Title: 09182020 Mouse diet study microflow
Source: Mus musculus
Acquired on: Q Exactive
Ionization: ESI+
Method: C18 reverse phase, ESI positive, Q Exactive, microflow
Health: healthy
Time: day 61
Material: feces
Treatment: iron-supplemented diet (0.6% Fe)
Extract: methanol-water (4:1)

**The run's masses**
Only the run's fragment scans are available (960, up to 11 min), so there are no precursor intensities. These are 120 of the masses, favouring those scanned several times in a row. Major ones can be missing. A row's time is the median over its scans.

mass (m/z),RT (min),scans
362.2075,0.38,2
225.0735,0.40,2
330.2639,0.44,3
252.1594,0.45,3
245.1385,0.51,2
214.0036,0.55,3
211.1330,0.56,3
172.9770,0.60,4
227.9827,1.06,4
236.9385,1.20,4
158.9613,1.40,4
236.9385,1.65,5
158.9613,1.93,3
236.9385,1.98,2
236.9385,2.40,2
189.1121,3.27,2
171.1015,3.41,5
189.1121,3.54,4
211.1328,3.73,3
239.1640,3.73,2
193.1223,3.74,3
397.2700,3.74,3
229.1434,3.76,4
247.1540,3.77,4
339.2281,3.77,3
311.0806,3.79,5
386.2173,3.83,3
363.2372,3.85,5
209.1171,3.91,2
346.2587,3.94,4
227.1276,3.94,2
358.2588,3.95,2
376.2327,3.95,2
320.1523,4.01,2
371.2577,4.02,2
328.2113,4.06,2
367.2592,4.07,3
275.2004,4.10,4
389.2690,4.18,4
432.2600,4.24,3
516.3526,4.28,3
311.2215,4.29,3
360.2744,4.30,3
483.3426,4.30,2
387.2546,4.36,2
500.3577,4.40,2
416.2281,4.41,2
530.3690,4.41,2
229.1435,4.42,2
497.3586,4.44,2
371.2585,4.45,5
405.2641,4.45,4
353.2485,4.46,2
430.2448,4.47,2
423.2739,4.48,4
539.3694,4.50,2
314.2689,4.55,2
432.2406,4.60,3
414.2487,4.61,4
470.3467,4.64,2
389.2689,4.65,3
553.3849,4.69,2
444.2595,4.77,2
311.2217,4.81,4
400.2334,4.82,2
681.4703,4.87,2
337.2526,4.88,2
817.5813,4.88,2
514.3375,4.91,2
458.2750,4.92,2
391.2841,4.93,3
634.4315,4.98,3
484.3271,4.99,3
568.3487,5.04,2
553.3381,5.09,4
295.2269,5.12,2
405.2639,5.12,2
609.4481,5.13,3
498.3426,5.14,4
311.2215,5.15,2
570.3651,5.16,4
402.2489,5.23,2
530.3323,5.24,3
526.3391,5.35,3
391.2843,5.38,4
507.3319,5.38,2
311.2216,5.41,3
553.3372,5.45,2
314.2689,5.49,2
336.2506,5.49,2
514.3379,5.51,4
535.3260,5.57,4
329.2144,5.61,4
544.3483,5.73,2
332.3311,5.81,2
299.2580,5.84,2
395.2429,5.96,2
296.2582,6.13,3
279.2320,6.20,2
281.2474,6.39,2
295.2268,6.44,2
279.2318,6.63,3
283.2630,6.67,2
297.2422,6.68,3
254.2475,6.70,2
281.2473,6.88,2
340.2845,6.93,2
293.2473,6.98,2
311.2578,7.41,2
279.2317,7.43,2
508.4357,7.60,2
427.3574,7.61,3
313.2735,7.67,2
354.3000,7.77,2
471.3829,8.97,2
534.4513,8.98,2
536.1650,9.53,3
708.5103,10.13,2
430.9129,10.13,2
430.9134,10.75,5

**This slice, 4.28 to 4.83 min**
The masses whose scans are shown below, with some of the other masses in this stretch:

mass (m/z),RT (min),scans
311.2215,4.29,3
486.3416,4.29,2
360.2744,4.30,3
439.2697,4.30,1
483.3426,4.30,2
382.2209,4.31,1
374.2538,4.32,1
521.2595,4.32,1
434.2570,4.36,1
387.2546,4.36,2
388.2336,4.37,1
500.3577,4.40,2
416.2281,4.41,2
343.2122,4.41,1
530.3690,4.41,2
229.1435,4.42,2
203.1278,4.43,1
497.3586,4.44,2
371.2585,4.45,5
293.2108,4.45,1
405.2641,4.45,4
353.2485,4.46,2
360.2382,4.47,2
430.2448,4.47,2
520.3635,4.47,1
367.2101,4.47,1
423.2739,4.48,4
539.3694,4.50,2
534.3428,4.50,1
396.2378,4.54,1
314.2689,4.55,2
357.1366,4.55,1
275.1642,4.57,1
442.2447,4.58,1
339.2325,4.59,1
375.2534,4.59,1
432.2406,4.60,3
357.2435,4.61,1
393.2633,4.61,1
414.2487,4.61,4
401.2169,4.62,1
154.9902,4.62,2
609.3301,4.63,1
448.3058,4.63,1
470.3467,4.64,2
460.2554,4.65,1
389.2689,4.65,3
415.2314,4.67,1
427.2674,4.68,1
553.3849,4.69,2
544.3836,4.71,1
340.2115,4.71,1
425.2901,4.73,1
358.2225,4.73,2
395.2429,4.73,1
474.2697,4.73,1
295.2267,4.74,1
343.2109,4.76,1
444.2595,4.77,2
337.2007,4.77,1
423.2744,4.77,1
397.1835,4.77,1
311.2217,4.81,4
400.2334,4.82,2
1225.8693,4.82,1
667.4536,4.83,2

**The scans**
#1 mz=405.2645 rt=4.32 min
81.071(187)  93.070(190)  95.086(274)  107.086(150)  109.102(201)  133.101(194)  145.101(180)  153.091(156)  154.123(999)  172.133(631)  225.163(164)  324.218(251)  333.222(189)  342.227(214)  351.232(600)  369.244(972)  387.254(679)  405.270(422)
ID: C24H37O5+; most likely C24H36O5 as [M+H]+. No structure assigned. (p = 0.71).
Fragment ions:
- m/z 387.254 C24H35O4+
- m/z 369.244 C24H33O3+
- m/z 351.232 C24H31O2+
- m/z 333.222 C24H29O+
- m/z 225.163 C17H21+
- m/z 153.091 C9H13O2+
- m/z 145.101 C11H13+
- m/z 109.102 C8H13+
- m/z 107.086 C8H11+
- m/z 95.086 C7H11+
- m/z 93.070 C7H9+
- m/z 81.071 C6H9+

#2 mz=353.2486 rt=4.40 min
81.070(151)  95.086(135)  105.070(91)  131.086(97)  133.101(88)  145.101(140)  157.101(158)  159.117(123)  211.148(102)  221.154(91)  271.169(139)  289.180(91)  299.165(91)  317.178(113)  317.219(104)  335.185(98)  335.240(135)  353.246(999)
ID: The ion is C24H33O2+. (p = 0.93). Likely class: Steroids and steroid derivatives. A better scan would help confirm this.
Fragment ions:
- m/z 353.246 C24H33O2+ (precursor)
- m/z 271.169 C18H23O2+
- m/z 221.154 C14H21O2+
- m/z 211.148 C16H19+
- m/z 159.117 C12H15+
- m/z 157.101 C12H13+
- m/z 145.101 C11H13+
- m/z 131.086 C10H11+
- m/z 105.070 C8H9+
- m/z 95.086 C7H11+
- m/z 81.070 C6H9+

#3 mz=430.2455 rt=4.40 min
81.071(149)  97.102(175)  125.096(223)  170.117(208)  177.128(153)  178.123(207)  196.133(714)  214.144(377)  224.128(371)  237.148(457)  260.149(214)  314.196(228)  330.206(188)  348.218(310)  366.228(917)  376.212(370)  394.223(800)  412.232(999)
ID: Low-mass fragments fit 125.096 C8H13O+, 97.102 C7H13+.

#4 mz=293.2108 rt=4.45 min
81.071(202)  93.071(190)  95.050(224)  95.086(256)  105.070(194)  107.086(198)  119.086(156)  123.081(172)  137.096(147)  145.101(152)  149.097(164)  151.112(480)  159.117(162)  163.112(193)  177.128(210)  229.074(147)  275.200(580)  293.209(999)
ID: Mass differences fit H2O to 275.200. Tentative formulas, best first: C18H29O3+ 0.97. Assuming C18H29O3+: fragments: 275.200 C18H27O2+, 177.128 C12H17O+, 163.112 C11H15O+, 159.117 C12H15+, 151.112 C10H15O+, 149.097 C10H13O+, 145.101 C11H13+, 137.096 C9H13O+, 123.081 C8H11O+, 119.086 C9H11+, 107.086 C8H11+, 105.070 C8H9+, 95.086 C7H11+, 95.050 C6H7O+, 93.071 C7H9+, 81.071 C6H9+.

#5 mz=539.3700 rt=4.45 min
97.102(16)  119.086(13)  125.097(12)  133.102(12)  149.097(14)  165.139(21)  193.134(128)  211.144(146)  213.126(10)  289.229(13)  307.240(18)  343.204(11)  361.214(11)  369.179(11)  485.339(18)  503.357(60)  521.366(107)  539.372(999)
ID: Ion formula probably C29H51N2O7+. A better scan would help confirm this. (p = 0.82).
Fragment ions:
- m/z 539.372 C29H51N2O7+ (precursor)
- m/z 485.339 C29H45N2O4+
- m/z 307.240 C18H31N2O2+
- m/z 289.229 C18H29N2O+
- m/z 211.144 C11H19N2O2+
- m/z 193.134 C11H17N2O+
- m/z 165.139 C10H17N2+
- m/z 149.097 C10H13O+
- m/z 125.097 C8H13O+
- m/z 119.086 C9H11+
- m/z 97.102 C7H13+

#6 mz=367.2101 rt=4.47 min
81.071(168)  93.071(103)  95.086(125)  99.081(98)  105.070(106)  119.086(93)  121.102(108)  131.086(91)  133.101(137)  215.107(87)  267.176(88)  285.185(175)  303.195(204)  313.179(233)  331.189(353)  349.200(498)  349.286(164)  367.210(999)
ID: Mass differences fit H2O to 349.200, 2 H2O to 331.189, 3 H2O to 313.179, CH2O2 + H2O to 303.195. Low-mass fragments fit 131.086 C10H11+, 119.086 C9H11+, 105.070 C8H9+, 99.081 C6H11O+, 95.086 C7H11+, 93.071 C7H9+, 81.071 C6H9+. Tentative formulas, best first: C19H28N4NaO2+ 0.13.

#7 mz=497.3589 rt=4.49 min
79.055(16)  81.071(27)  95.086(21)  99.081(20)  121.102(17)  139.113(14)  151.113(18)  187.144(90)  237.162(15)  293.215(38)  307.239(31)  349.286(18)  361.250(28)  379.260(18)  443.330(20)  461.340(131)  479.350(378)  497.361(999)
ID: Ion formula probably C27H49N2O6+. A better scan would help confirm this. (p = 0.78).
Fragment ions:
- m/z 497.361 C27H49N2O6+ (precursor)
- m/z 479.350 C27H47N2O5+
- m/z 461.340 C27H45N2O4+
- m/z 379.260 C21H35N2O4+
- m/z 349.286 C21H37N2O2+
- m/z 307.239 C18H31N2O2+
- m/z 187.144 C9H19N2O2+
- m/z 151.113 C10H15O+
- m/z 99.081 C6H11O+
- m/z 95.086 C7H11+
- m/z 81.071 C6H9+
- m/z 79.055 C6H7+

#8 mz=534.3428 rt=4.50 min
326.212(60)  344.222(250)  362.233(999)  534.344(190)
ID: Tentative formulas, best first: C30H48NO7+ 0.81. Assuming C30H48NO7+: assigned product ions: 362.233 C21H32NO4+, 344.222 C21H30NO3+, 326.212 C21H28NO2+.

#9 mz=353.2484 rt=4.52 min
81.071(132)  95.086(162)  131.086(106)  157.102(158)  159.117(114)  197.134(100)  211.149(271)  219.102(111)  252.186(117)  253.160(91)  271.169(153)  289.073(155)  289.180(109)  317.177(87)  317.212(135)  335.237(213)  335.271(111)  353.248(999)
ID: The ion is C24H33O2+. A better scan would help confirm this. (p = 0.94).
Fragment ions:
- m/z 353.248 C24H33O2+ (precursor)
- m/z 335.237 C24H31O+
- m/z 253.160 C18H21O+
- m/z 211.149 C16H19+
- m/z 197.134 C15H17+
- m/z 159.117 C12H15+
- m/z 157.102 C12H13+
- m/z 131.086 C10H11+
- m/z 95.086 C7H11+
- m/z 81.071 C6H9+

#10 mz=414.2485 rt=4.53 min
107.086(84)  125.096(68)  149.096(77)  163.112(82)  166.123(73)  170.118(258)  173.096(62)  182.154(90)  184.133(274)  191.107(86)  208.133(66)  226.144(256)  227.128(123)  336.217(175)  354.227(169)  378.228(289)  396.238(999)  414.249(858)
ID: Level 4: C21H35NO7 | [M+H]+.
Fragment ions:
- m/z 414.249 C21H36NO7+ (precursor)
- m/z 396.238 C21H34NO6+
- m/z 378.228 C21H32NO5+
- m/z 354.227 C19H32NO5+
- m/z 336.217 C19H30NO4+
- m/z 227.128 C12H19O4+
- m/z 226.144 C12H20NO3+
- m/z 208.133 C12H18NO2+
- m/z 191.107 C12H15O2+
- m/z 184.133 C10H18NO2+
- m/z 182.154 C11H20NO+
- m/z 173.096 C12H13O+
- m/z 170.118 C9H16NO2+
- m/z 166.123 C10H16NO+
- m/z 163.112 C11H15O+
- m/z 149.096 C10H13O+
- m/z 125.096 C8H13O+
- m/z 107.086 C8H11+

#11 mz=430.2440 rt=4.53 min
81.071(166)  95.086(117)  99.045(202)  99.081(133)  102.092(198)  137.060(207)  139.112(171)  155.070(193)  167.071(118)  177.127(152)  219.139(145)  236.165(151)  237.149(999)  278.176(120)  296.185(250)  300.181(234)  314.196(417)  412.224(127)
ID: Ion formula probably C21H36NO8+. A better scan would help confirm this. (p = 0.64).
Fragment ions:
- m/z 314.196 C16H28NO5+
- m/z 300.181 C15H26NO5+
- m/z 278.176 C16H24NO3+
- m/z 237.149 C14H21O3+
- m/z 236.165 C14H22NO2+
- m/z 219.139 C14H19O2+
- m/z 177.127 C12H17O+
- m/z 167.071 C9H11O3+
- m/z 155.070 C8H11O3+
- m/z 139.112 C9H15O+
- m/z 137.060 C8H9O2+
- m/z 102.092 C5H12NO+
- m/z 99.081 C6H11O+
- m/z 99.045 C5H7O2+
- m/z 95.086 C7H11+
- m/z 81.071 C6H9+

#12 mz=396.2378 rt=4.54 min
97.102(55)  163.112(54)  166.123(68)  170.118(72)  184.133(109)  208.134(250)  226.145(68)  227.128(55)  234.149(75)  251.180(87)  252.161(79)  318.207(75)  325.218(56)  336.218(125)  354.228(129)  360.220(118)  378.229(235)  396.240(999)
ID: Comes out with scan 10, and together they fit one molecule, C21H35NO7, as [M+H]+ there and [M+H-H2O]+ here. So this ion is probably C21H34NO6+.
Fragment ions:
- m/z 396.240 C21H34NO6+ (precursor)
- m/z 378.229 C21H32NO5+
- m/z 354.228 C19H32NO5+
- m/z 336.218 C19H30NO4+
- m/z 318.207 C19H28NO3+
- m/z 252.161 C14H22NO3+
- m/z 251.180 C19H23+
- m/z 234.149 C14H20NO2+
- m/z 227.128 C12H19O4+
- m/z 226.145 C12H20NO3+
- m/z 208.134 C12H18NO2+
- m/z 184.133 C10H18NO2+
- m/z 170.118 C9H16NO2+
- m/z 166.123 C10H16NO+
- m/z 163.112 C11H15O+
- m/z 97.102 C7H13+

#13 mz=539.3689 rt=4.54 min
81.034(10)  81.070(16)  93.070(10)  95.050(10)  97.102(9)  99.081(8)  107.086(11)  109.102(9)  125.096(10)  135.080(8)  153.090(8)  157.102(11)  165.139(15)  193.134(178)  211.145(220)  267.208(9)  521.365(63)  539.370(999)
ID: Ion formula probably C29H51N2O7+. A better scan would help confirm this. (p = 0.84).
Fragment ions:
- m/z 539.370 C29H51N2O7+ (precursor)
- m/z 267.208 C15H27N2O2+
- m/z 211.145 C11H19N2O2+
- m/z 193.134 C11H17N2O+
- m/z 165.139 C10H17N2+
- m/z 157.102 C12H13+
- m/z 125.096 C8H13O+
- m/z 109.102 C8H13+
- m/z 107.086 C8H11+
- m/z 95.050 C6H7O+
- m/z 93.070 C7H9+
- m/z 81.070 C6H9+
- m/z 81.034 C5H5O+

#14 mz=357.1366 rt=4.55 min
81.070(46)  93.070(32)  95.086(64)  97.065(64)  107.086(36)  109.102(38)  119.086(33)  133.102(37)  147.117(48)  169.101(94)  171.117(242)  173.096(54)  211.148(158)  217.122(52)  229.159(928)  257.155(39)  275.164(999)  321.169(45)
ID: Tentative formulas, best first: C17H25O6S+ 0.79. Top candidate: [M+H]+ of C17H24O6S. Assuming C17H25O6S+: assigned product ions: 275.164 C17H23O3+, 229.159 C16H21O+, 217.122 C14H17O2+, 211.148 C16H19+, 173.096 C12H13O+, 171.117 C13H15+, 169.101 C13H13+, 147.117 C11H15+, 97.065 C6H9O+, 95.086 C7H11+, 81.070 C6H9+.

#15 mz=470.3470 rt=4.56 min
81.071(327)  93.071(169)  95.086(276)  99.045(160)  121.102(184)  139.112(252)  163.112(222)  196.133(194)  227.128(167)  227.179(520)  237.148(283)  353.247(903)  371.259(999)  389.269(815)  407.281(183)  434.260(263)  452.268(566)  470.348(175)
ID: Ion formula probably C26H48NO6+. A better scan would help confirm this. (p = 0.73).
Fragment ions:
- m/z 470.348 C26H48NO6+ (precursor)
- m/z 407.281 C24H39O5+
- m/z 389.269 C24H37O4+
- m/z 371.259 C24H35O3+
- m/z 227.179 C17H23+
- m/z 227.128 C12H19O4+
- m/z 196.133 C11H18NO2+
- m/z 163.112 C11H15O+
- m/z 139.112 C9H15O+
- m/z 99.045 C5H7O2+
- m/z 95.086 C7H11+
- m/z 93.071 C7H9+
- m/z 81.071 C6H9+

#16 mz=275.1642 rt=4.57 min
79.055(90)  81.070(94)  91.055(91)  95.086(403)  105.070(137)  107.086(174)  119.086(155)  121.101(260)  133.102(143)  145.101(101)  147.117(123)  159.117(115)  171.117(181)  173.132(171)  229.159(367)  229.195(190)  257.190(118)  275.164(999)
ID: The ion is C17H23O3+. (p = 1.00).
Fragment ions:
- m/z 275.164 C17H23O3+ (precursor)
- m/z 229.159 C16H21O+
- m/z 173.132 C13H17+
- m/z 171.117 C13H15+
- m/z 159.117 C12H15+
- m/z 147.117 C11H15+
- m/z 145.101 C11H13+
- m/z 119.086 C9H11+
- m/z 107.086 C8H11+
- m/z 105.070 C8H9+
- m/z 95.086 C7H11+
- m/z 91.055 C7H7+
- m/z 81.070 C6H9+
- m/z 79.055 C6H7+

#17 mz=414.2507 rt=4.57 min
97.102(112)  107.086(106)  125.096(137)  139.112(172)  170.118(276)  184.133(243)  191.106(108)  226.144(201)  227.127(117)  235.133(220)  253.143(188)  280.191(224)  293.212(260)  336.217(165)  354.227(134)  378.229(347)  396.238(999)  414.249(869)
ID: Low-mass fragments fit 170.118 C9H16NO2+, 139.112 C9H15O+, 125.096 C8H13O+, 107.086 C8H11+, 97.102 C7H13+.

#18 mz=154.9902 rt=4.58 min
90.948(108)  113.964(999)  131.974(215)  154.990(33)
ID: Likely iron adduct ion: FeC4H7N2O+. (p = 0.86)

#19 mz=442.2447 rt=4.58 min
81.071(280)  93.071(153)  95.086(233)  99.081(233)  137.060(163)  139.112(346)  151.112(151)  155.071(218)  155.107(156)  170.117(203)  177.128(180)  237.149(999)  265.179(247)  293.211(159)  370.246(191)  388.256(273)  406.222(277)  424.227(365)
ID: Ion formula probably C22H36NO8+. Another ion of the same compound would help confirm this. (p = 0.58).
Fragment ions:
- m/z 293.211 C18H29O3+
- m/z 237.149 C14H21O3+
- m/z 177.128 C12H17O+
- m/z 170.117 C9H16NO2+
- m/z 155.107 C9H15O2+
- m/z 155.071 C8H11O3+
- m/z 151.112 C10H15O+
- m/z 139.112 C9H15O+
- m/z 137.060 C8H9O2+
- m/z 99.081 C6H11O+
- m/z 95.086 C7H11+
- m/z 93.071 C7H9+
- m/z 81.071 C6H9+

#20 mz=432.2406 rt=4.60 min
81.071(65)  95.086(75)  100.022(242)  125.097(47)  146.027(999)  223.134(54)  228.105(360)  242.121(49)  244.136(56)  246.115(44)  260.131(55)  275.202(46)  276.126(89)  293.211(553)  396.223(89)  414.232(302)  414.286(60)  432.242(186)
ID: C21H38NO6S+; most likely C21H37NO6S as [M+H]+. No structure assigned. (p = 0.90).
Fragment ions:
- m/z 432.242 C21H38NO6S+ (precursor)
- m/z 414.232 C21H36NO5S+
- m/z 293.211 C18H29O3+
- m/z 276.126 C12H22NO4S+
- m/z 275.202 C18H27O2+
- m/z 260.131 C12H22NO3S+
- m/z 242.121 C12H20NO2S+
- m/z 228.105 C11H18NO2S+
- m/z 223.134 C13H19O3+
- m/z 146.027 C5H8NO2S+
- m/z 125.097 C8H13O+
- m/z 100.022 C4H6NS+
- m/z 95.086 C7H11+
- m/z 81.071 C6H9+
Candidates for C21H37NO6S [M+H]+, with the chance of each:
- 0.13 CCCCCC(O)C(C=CC(=O)CCCCCCCC(=O)O)SCC(N)C(=O)O (in silico)
- 0.07 CCCCCC1OC1C(CC(=O)CCCCCCCC(=O)O)SCC(N)C(=O)O (in silico)
- 0.80 not listed

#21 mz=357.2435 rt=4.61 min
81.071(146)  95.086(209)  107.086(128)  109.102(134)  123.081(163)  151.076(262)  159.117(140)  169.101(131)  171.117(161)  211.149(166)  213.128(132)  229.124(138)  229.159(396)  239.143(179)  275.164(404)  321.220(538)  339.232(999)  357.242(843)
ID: C23H33O3+; most likely C23H36O5 as [M+H-2H2O]+. No structure assigned. (p = 0.79).
Fragment ions:
- m/z 357.242 C23H33O3+ (precursor)
- m/z 339.232 C23H31O2+
- m/z 275.164 C17H23O3+
- m/z 239.143 C17H19O+
- m/z 229.159 C16H21O+
- m/z 229.124 C15H17O2+
- m/z 213.128 C15H17O+
- m/z 211.149 C16H19+
- m/z 171.117 C13H15+
- m/z 159.117 C12H15+
- m/z 151.076 C9H11O2+
- m/z 123.081 C8H11O+
- m/z 109.102 C8H13+
- m/z 107.086 C8H11+
- m/z 95.086 C7H11+
- m/z 81.071 C6H9+
Candidates, with the chance of each:
- 0.45 CC(CC(=O)O)C1CCC2C3C(=O)CC4CC(O)CCC4(C)C3CC(O)C12C as [M+H-2H2O]+
- 0.07 CC(CC(=O)O)C1CCC2C3C(=O)CC4CC(=O)CCC4(C)C3CCC12C as [M+H-H2O]+
- 0.03 CC12CCC(O)CC1CC(=O)C1C2CC(O)C2(C)C(CCCC(=O)O)CCC12 as [M+H-2H2O]+
- 0.45 not listed

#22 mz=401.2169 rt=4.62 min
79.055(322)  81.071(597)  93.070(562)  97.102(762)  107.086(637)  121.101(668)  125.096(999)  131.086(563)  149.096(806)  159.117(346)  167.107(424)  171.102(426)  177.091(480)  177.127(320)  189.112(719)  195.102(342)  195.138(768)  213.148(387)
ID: C20H33O8+; most likely C20H32O8 as [M+H]+. No structure assigned. (p = 0.90).
Fragment ions:
- m/z 213.148 C12H21O3+
- m/z 195.138 C12H19O2+
- m/z 195.102 C11H15O3+
- m/z 189.112 C9H17O4+
- m/z 177.127 C12H17O+
- m/z 177.091 C11H13O2+
- m/z 171.102 C9H15O3+
- m/z 167.107 C10H15O2+
- m/z 159.117 C12H15+
- m/z 149.096 C10H13O+
- m/z 131.086 C10H11+
- m/z 125.096 C8H13O+
- m/z 107.086 C8H11+
- m/z 97.102 C7H13+
- m/z 93.070 C7H9+
- m/z 81.071 C6H9+
- m/z 79.055 C6H7+

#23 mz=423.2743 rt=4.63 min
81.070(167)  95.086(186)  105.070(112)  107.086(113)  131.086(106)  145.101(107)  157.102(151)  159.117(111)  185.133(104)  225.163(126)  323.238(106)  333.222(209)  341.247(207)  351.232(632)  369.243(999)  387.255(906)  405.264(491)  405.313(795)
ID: C24H39O6+; most likely C24H38O6 as [M+H]+. No structure assigned. (p = 0.87).
Fragment ions:
- m/z 405.264 C24H37O5+
- m/z 387.255 C24H35O4+
- m/z 369.243 C24H33O3+
- m/z 351.232 C24H31O2+
- m/z 333.222 C24H29O+
- m/z 323.238 C23H31O+
- m/z 185.133 C14H17+
- m/z 159.117 C12H15+
- m/z 157.102 C12H13+
- m/z 145.101 C11H13+
- m/z 131.086 C10H11+
- m/z 107.086 C8H11+
- m/z 105.070 C8H9+
- m/z 95.086 C7H11+
- m/z 81.070 C6H9+
Candidates for C24H38O6 [M+H]+, with the chance of each:
- 0.16 CC(CCC(=O)O)C1CCC2C3C(O)CC4CC(O)CCC4(C)C3C(=O)C(O)C12C
- 0.13 CC(CCC(=O)O)C1CCC2C3C(=O)C(O)C4CC(O)CCC4(C)C3CC(O)C12C
- 0.71 not listed

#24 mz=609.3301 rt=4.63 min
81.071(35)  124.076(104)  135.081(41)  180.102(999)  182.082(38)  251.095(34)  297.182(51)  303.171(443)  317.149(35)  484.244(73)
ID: C33H45N4O7+; most likely C33H44N4O7 as [M+H]+. No structure assigned. (p = 0.85). Likely class: Tetrapyrroles and derivatives.
Fragment ions:
- m/z 484.244 C26H34N3O6+
- m/z 303.171 C17H23N2O3+
- m/z 297.182 C15H25N2O4+
- m/z 180.102 C10H14NO2+
- m/z 135.081 C9H11O+
- m/z 124.076 C7H10NO+

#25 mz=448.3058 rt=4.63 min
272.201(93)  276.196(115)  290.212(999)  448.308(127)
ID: The ion is C26H42NO5+. A better scan would help confirm this. (p = 0.97).
Fragment ions:
- m/z 448.308 C26H42NO5+ (precursor)
- m/z 290.212 C18H28NO2+
- m/z 276.196 C17H26NO2+
- m/z 272.201 C18H26NO+

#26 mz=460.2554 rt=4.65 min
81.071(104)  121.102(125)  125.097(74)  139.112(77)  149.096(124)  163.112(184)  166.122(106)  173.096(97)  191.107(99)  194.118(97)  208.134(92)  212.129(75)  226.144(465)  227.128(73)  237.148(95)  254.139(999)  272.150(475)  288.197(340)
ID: Low-mass fragments fit 163.112 C11H15O+, 149.096 C10H13O+, 139.112 C9H15O+, 125.097 C8H13O+, 81.071 C6H9+.

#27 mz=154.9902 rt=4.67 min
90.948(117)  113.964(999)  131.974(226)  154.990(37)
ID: Reads as inorganic or metal-containing ion. (p = 0.80)

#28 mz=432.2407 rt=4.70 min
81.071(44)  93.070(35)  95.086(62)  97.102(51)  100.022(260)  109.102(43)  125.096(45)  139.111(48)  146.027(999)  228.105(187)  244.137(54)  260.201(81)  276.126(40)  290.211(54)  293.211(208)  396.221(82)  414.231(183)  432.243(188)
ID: C21H38NO6S+; most likely C21H37NO6S as [M+H]+. No structure assigned. A better scan would help confirm this. (p = 0.84).
Fragment ions:
- m/z 432.243 C21H38NO6S+ (precursor)
- m/z 414.231 C21H36NO5S+
- m/z 396.221 C21H34NO4S+
- m/z 293.211 C18H29O3+
- m/z 260.201 C17H26NO+
- m/z 244.137 C12H22NO2S+
- m/z 228.105 C11H18NO2S+
- m/z 146.027 C5H8NO2S+
- m/z 139.111 C9H15O+
- m/z 125.096 C8H13O+
- m/z 109.102 C8H13+
- m/z 100.022 C4H6NS+
- m/z 97.102 C7H13+
- m/z 95.086 C7H11+
- m/z 81.071 C6H9+
Candidates for C21H37NO6S [M+H]+, with the chance of each:
- 0.10 CCCCCC(O)C(C=CC(=O)CCCCCCCC(=O)O)SCC(N)C(=O)O (in silico)
- 0.06 CCCCCC1OC1C(CC(=O)CCCCCCCC(=O)O)SCC(N)C(=O)O (in silico)
- 0.84 not listed

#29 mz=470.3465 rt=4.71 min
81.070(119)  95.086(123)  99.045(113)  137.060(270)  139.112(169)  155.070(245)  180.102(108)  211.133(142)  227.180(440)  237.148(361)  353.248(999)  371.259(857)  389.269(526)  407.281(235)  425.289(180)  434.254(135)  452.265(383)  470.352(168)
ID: Ion formula probably C26H48NO6+. (p = 0.65).
Fragment ions:
- m/z 470.352 C26H48NO6+ (precursor)
- m/z 407.281 C24H39O5+
- m/z 389.269 C24H37O4+
- m/z 371.259 C24H35O3+
- m/z 353.248 C24H33O2+
- m/z 237.148 C14H21O3+
- m/z 227.180 C17H23+
- m/z 211.133 C12H19O3+
- m/z 180.102 C10H14NO2+
- m/z 155.070 C8H11O3+
- m/z 139.112 C9H15O+
- m/z 137.060 C8H9O2+
- m/z 99.045 C5H7O2+
- m/z 95.086 C7H11+
- m/z 81.070 C6H9+

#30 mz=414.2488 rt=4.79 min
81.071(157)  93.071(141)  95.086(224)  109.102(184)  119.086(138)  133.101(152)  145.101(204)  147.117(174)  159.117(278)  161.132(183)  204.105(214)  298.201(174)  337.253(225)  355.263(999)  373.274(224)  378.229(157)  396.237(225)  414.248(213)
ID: Mass differences fit 2 H2O to 378.229. Low-mass fragments fit 159.117 C12H15+, 147.117 C11H15+, 145.101 C11H13+, 119.086 C9H11+, 109.102 C8H13+, 95.086 C7H11+, 93.071 C7H9+, 81.071 C6H9+.

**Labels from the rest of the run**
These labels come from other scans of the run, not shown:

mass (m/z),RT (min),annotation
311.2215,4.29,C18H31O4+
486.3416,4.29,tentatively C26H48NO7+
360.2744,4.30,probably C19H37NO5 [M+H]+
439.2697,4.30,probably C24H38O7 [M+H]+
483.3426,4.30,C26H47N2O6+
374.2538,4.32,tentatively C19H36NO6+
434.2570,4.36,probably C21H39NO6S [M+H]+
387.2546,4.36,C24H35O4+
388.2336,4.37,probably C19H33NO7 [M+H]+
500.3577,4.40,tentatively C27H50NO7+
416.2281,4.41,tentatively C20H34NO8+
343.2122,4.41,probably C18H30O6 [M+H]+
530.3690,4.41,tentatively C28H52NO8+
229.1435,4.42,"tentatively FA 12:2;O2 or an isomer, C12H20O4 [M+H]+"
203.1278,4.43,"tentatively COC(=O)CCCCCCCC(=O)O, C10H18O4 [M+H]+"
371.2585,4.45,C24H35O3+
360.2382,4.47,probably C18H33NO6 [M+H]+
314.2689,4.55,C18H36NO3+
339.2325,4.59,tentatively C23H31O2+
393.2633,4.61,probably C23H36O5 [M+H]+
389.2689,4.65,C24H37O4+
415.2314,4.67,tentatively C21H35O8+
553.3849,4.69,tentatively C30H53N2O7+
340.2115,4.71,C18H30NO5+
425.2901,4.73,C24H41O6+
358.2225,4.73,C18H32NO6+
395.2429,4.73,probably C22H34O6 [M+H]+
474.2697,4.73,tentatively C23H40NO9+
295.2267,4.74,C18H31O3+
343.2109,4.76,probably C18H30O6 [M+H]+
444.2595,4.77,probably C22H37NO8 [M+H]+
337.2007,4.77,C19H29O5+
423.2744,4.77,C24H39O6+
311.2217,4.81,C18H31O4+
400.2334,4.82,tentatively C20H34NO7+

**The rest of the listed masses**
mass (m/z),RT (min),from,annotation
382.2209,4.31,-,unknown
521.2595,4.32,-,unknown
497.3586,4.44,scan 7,tentatively C27H49N2O6+
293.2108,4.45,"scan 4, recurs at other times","unknown (perhaps background, or a peak's tail)"
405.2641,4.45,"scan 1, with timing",probably [M+H-H2O]+ of the molecule that gives 423.2739 (C24H38O6)
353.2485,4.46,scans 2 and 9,probably C24H33O2+
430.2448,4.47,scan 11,tentatively C21H36NO8+
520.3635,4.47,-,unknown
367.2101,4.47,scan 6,unknown
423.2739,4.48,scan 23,probably C24H38O6 [M+H]+
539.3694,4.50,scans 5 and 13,tentatively C29H51N2O7+
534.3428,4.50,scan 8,unknown
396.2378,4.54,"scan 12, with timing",probably [M+H-H2O]+ of the molecule that gives 414.2487 (C21H35NO7)
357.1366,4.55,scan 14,unknown
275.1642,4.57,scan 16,C17H23O3+
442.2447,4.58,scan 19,tentatively C22H36NO8+
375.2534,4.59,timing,probably [M+H-H2O]+ of the molecule that gives 393.2633 (C23H36O5)
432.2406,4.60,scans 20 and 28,probably C21H37NO6S [M+H]+
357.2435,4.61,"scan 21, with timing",probably [M+H-2H2O]+ of the molecule that gives 393.2633 (C23H36O5)
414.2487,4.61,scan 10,probably C21H35NO7 [M+H]+
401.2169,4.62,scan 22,probably C20H32O8 [M+H]+
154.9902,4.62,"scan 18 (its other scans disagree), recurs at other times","probably an iron adduct ion (perhaps background, or a peak's tail)"
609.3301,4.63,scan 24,probably C33H44N4O7 [M+H]+
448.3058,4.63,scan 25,probably C26H42NO5+
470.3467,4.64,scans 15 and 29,tentatively C26H48NO6+
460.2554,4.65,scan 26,unknown
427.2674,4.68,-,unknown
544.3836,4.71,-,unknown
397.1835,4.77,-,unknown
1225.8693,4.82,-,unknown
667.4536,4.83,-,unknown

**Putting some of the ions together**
- At 4.48 min, 2 masses probably come from one molecule, C24H38O6: 423.2739 [M+H]+ and 405.2641 [M+H-H2O]+.
- At 4.61 min, 3 masses probably come from one molecule, C23H36O5: 393.2633 [M+H]+, 375.2534 [M+H-H2O]+ and 357.2435 [M+H-2H2O]+.
- At 4.61 min, 2 masses probably come from one molecule, C21H35NO7: 414.2487 [M+H]+ and 396.2378 [M+H-H2O]+.